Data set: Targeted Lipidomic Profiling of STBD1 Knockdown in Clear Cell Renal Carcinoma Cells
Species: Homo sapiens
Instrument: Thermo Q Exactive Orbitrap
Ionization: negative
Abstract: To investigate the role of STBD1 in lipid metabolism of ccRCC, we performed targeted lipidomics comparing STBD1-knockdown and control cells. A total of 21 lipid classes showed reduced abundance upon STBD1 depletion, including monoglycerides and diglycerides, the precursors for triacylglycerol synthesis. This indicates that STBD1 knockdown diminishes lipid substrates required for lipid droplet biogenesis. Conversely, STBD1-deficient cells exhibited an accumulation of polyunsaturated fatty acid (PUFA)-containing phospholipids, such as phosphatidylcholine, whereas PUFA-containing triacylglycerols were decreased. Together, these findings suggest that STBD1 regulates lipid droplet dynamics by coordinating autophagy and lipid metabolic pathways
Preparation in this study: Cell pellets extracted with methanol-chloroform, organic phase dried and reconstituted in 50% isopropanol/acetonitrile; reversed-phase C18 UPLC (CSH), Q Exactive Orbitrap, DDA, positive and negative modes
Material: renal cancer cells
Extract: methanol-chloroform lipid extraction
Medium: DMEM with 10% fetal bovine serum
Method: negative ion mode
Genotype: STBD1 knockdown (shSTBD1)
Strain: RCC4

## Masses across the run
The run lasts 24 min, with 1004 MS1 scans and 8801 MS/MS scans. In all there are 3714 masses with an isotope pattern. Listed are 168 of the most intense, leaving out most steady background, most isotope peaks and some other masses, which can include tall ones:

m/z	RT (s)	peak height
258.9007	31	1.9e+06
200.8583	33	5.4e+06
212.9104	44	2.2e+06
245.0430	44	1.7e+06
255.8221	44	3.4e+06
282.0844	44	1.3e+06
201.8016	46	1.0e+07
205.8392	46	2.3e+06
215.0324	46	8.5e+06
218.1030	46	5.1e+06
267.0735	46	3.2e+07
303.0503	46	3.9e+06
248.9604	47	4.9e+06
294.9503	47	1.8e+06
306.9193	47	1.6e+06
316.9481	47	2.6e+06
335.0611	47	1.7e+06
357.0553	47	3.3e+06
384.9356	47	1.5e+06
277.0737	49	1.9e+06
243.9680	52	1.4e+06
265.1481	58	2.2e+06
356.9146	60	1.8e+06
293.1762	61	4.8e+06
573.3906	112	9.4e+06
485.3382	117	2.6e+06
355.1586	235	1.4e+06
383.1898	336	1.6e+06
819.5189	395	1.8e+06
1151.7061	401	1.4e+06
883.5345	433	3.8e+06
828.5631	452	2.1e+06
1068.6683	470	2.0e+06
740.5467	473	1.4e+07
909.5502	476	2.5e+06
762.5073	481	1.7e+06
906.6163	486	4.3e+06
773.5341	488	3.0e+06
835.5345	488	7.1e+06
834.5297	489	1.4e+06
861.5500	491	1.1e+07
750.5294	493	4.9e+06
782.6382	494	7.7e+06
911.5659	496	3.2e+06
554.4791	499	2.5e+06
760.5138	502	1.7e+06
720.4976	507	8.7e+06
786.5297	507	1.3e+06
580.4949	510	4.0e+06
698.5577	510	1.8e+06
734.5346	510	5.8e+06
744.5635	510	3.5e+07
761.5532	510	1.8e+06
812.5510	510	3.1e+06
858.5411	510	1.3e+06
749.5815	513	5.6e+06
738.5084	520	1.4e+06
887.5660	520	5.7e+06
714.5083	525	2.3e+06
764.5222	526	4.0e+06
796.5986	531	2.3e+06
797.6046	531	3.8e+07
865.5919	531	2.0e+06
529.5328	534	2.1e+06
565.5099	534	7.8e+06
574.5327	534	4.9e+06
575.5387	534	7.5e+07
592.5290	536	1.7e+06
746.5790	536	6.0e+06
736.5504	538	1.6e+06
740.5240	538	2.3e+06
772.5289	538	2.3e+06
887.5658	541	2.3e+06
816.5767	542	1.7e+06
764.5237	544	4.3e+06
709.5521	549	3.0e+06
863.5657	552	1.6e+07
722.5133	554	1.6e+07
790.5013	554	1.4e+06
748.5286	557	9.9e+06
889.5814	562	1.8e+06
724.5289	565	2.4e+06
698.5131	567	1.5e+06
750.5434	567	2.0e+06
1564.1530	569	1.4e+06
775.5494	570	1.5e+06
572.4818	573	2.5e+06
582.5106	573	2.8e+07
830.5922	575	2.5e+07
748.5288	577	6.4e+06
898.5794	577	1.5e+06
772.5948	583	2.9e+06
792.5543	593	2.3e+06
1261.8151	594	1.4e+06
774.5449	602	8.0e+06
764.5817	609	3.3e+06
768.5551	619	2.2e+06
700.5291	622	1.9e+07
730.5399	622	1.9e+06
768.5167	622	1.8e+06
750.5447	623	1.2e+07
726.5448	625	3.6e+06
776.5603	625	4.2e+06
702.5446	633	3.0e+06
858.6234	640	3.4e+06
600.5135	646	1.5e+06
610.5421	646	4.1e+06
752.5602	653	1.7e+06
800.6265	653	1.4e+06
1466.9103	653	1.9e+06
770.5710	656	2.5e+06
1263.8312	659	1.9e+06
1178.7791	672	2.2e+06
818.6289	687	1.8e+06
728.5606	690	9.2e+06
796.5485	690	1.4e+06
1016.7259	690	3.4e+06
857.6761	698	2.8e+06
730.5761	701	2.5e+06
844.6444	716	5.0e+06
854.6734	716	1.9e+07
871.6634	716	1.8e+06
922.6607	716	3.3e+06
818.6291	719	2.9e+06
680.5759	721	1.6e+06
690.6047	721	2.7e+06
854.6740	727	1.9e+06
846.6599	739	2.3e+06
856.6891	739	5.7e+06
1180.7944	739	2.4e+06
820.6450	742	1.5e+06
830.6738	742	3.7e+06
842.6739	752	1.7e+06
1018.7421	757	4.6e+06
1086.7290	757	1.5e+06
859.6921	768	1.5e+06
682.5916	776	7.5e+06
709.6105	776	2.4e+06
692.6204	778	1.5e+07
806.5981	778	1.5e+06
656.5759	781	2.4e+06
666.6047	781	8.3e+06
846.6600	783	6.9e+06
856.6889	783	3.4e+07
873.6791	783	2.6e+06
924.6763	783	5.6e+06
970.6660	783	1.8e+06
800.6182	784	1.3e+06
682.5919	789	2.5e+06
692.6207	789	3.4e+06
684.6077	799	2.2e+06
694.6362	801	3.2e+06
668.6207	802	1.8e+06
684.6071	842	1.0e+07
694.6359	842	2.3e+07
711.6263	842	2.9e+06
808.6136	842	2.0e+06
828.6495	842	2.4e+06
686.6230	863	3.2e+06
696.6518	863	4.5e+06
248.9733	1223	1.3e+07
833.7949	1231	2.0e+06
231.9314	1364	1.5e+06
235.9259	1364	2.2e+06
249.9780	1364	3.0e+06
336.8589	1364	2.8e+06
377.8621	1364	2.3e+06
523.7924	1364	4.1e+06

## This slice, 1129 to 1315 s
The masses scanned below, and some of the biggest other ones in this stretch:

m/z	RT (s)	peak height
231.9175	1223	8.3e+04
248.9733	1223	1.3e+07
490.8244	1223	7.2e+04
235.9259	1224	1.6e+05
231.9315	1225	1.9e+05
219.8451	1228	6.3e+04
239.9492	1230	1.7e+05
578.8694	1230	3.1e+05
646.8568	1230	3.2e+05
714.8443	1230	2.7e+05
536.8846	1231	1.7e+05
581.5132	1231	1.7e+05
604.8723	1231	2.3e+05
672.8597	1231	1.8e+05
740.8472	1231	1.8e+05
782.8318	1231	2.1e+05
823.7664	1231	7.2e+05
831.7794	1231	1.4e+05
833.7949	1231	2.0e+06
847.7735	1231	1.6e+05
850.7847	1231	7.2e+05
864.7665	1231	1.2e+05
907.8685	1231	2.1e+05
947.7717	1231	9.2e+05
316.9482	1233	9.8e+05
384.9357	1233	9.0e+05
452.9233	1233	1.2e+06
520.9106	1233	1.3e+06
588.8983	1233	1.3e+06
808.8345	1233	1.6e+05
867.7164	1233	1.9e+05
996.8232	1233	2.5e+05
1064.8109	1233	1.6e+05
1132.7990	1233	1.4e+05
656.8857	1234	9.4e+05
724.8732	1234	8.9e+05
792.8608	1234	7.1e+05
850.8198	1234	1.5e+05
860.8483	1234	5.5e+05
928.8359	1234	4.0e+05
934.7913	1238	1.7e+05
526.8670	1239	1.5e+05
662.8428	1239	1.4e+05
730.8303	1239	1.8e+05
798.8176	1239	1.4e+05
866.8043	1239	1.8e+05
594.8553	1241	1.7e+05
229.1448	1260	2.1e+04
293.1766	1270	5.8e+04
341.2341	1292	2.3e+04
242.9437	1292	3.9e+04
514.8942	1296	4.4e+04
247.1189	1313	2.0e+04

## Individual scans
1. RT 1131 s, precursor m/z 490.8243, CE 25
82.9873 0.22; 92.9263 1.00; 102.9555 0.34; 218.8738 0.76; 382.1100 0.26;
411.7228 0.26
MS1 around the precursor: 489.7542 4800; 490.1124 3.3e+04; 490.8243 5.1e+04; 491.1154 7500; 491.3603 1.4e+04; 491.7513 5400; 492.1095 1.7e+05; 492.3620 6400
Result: Reads as inorganic or metal-containing ion.

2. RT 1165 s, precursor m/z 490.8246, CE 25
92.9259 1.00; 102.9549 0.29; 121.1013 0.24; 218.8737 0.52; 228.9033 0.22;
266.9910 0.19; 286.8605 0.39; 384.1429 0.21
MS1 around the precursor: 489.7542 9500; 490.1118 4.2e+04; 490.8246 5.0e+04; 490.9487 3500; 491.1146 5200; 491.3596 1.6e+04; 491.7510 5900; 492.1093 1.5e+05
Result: Reads as inorganic or metal-containing ion.

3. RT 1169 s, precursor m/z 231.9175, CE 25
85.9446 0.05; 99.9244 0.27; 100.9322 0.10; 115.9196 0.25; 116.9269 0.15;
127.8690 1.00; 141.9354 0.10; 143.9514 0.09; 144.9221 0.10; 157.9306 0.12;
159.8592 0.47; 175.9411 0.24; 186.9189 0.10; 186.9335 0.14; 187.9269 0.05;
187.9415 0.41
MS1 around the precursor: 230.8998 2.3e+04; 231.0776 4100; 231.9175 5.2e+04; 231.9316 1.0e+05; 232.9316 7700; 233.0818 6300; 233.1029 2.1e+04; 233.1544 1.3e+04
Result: Reads as inorganic or metal-containing ion. The spectrum may be mixed.

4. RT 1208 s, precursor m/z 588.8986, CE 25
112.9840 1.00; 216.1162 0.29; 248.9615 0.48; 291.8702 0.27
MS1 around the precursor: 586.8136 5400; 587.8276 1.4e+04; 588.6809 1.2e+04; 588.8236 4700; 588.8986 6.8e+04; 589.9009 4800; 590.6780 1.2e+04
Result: Reads as inorganic or metal-containing ion.

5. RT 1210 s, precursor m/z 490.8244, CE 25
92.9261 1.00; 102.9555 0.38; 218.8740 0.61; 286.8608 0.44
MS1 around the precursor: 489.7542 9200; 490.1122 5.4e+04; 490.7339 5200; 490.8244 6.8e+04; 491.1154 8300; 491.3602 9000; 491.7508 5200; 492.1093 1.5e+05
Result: Reads as inorganic or metal-containing ion.

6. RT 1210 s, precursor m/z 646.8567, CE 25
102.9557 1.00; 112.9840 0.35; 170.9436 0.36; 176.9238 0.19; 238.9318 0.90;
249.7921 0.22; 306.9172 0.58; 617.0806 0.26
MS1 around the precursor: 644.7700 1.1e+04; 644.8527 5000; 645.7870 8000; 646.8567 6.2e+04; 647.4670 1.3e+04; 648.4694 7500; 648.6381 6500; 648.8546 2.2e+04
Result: Reads as inorganic or metal-containing ion.

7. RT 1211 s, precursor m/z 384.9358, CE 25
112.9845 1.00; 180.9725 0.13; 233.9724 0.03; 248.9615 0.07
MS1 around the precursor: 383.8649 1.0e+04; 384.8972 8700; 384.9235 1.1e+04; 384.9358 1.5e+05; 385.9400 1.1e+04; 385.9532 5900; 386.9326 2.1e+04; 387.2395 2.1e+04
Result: Reads as salt cluster ion (C6O6F9Na2-).

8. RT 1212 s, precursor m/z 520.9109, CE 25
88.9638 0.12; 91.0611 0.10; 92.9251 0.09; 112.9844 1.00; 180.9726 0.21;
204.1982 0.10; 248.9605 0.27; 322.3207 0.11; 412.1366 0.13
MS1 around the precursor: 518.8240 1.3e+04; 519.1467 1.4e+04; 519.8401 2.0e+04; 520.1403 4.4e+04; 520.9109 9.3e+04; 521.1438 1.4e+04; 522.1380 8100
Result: Reads as inorganic or metal-containing ion.

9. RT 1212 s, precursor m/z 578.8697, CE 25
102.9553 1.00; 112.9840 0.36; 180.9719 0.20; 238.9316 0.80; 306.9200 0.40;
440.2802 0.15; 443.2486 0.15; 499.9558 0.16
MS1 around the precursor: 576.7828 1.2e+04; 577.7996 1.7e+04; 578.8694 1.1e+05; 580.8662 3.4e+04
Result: Reads as inorganic or metal-containing ion.

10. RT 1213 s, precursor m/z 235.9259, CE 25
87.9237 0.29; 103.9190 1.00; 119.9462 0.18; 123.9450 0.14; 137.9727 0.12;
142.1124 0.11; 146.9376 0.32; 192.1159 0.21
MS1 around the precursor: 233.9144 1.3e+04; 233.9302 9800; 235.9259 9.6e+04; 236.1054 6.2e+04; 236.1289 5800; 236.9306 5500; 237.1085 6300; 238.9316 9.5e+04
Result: Reads as inorganic or metal-containing ion.

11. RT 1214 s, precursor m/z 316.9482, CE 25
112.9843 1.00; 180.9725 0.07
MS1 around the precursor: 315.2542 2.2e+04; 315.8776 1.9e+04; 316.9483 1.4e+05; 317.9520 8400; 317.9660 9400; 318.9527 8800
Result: Reads as inorganic or metal-containing ion.

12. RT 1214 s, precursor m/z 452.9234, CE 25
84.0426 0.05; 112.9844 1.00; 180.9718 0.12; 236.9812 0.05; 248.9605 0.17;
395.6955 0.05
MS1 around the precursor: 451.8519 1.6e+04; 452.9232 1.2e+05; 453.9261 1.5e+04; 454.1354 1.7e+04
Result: Reads as inorganic or metal-containing ion.

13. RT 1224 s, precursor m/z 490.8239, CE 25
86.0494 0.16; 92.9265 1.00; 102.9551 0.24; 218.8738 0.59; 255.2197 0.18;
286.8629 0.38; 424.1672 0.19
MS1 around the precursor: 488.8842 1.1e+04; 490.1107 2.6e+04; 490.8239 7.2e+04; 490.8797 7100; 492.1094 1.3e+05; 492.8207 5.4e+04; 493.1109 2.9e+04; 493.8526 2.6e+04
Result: Reads as inorganic or metal-containing ion.

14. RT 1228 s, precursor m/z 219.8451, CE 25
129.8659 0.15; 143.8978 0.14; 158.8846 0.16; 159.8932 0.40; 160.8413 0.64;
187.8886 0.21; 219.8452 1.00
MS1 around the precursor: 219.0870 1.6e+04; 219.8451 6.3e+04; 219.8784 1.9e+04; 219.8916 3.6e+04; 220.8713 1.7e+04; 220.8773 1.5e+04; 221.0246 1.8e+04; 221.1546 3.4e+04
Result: Reads as inorganic or metal-containing ion. The spectrum may be mixed.

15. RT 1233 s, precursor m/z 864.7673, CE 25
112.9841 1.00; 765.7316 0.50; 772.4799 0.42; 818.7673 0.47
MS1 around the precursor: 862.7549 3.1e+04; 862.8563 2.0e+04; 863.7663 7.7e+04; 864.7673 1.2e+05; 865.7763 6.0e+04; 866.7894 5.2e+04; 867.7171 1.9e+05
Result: Tentative composition C53H102NO7-. Some main peaks are unassigned, so the spectrum may be mixed.

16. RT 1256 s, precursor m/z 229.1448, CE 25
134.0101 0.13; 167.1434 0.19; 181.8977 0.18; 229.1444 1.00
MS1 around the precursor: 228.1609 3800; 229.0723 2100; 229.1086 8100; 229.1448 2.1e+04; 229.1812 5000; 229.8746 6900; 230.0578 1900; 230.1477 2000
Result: Ion C12H21O4-, likely [M-H]- of C12H22O4; structure open.

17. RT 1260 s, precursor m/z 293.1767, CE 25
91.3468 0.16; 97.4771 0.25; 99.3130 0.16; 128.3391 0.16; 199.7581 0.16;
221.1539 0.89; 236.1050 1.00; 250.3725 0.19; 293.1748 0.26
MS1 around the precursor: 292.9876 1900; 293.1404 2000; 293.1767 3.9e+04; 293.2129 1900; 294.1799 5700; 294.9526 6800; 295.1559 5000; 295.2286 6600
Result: Ion C17H25O4-, likely [M-H]- of C17H26O4; structure open.
Peak assignments:
- 293.1748: precursor
- 236.1050: C13H16O4-•
- 221.1539: C14H21O2- loss of C3H4O2

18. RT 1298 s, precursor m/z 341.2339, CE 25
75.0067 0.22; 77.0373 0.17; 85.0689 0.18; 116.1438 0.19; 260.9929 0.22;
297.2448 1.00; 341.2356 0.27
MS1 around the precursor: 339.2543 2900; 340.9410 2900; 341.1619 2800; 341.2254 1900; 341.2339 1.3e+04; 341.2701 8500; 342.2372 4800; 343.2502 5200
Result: Tentative composition C19H33O5-. The spectrum may be mixed.

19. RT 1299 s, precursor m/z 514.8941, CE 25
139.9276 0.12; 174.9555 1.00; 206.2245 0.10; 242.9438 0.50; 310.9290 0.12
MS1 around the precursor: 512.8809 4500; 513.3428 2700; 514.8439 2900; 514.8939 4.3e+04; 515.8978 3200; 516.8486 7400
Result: Reads as inorganic or metal-containing ion.

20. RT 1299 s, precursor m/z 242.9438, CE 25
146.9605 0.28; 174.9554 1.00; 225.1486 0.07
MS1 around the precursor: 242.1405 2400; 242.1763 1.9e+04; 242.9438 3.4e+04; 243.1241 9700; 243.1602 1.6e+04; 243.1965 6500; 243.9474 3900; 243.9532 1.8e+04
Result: Reads as inorganic or metal-containing ion. A better scan would help confirm this. The spectrum may be mixed.

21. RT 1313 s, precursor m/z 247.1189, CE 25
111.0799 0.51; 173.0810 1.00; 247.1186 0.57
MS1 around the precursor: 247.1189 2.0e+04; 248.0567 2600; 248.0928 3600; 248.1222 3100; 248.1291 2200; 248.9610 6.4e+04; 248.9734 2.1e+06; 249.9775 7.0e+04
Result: Tentative composition C11H19O6-. A better scan would help confirm this.
Peak assignments:
- 247.1186: precursor
- 173.0810: C8H13O4- loss of C3H6O2

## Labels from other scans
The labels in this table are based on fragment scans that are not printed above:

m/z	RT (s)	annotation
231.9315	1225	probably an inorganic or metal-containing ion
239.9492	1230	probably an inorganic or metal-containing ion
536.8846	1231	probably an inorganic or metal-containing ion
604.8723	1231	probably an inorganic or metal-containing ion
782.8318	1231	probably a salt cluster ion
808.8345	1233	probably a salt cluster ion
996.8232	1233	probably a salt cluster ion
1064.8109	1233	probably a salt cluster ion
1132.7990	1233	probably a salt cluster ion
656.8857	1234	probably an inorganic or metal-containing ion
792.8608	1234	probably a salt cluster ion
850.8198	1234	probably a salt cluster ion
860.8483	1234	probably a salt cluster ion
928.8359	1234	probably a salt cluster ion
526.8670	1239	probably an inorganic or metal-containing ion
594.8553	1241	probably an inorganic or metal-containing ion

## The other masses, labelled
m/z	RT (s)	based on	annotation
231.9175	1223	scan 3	probably an inorganic or metal-containing ion
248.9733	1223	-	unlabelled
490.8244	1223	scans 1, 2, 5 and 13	probably an inorganic or metal-containing ion
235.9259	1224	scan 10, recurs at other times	probably an inorganic or metal-containing ion (perhaps background, or a peak's tail)
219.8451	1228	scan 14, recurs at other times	probably an inorganic or metal-containing ion (perhaps background, or a peak's tail)
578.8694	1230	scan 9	probably an inorganic or metal-containing ion
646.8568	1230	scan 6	probably an inorganic or metal-containing ion
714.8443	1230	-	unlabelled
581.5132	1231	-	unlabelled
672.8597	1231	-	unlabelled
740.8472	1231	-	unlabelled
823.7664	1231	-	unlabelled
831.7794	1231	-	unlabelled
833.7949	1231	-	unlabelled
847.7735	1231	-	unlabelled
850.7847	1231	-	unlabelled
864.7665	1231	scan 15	tentatively C53H102NO7- (the spectrum may be mixed)
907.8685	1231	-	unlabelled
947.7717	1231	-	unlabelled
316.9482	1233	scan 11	probably an inorganic or metal-containing ion
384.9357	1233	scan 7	probably a salt cluster ion
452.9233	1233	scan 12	probably an inorganic or metal-containing ion
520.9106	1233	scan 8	probably an inorganic or metal-containing ion
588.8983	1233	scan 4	probably an inorganic or metal-containing ion
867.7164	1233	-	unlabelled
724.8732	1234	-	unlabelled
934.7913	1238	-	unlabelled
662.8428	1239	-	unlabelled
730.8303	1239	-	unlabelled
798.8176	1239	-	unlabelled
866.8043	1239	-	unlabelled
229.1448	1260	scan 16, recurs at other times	probably C12H22O4 [M-H]- (perhaps background, or a peak's tail)
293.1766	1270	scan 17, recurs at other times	probably C17H26O4 [M-H]- (perhaps background, or a peak's tail)
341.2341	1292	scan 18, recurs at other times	tentatively C19H33O5- (the spectrum may be mixed) (perhaps background, or a peak's tail)
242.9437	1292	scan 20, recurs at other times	probably an inorganic or metal-containing ion (perhaps background, or a peak's tail)
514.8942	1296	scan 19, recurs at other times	probably an inorganic or metal-containing ion (perhaps background, or a peak's tail)
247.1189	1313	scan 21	tentatively C11H19O6-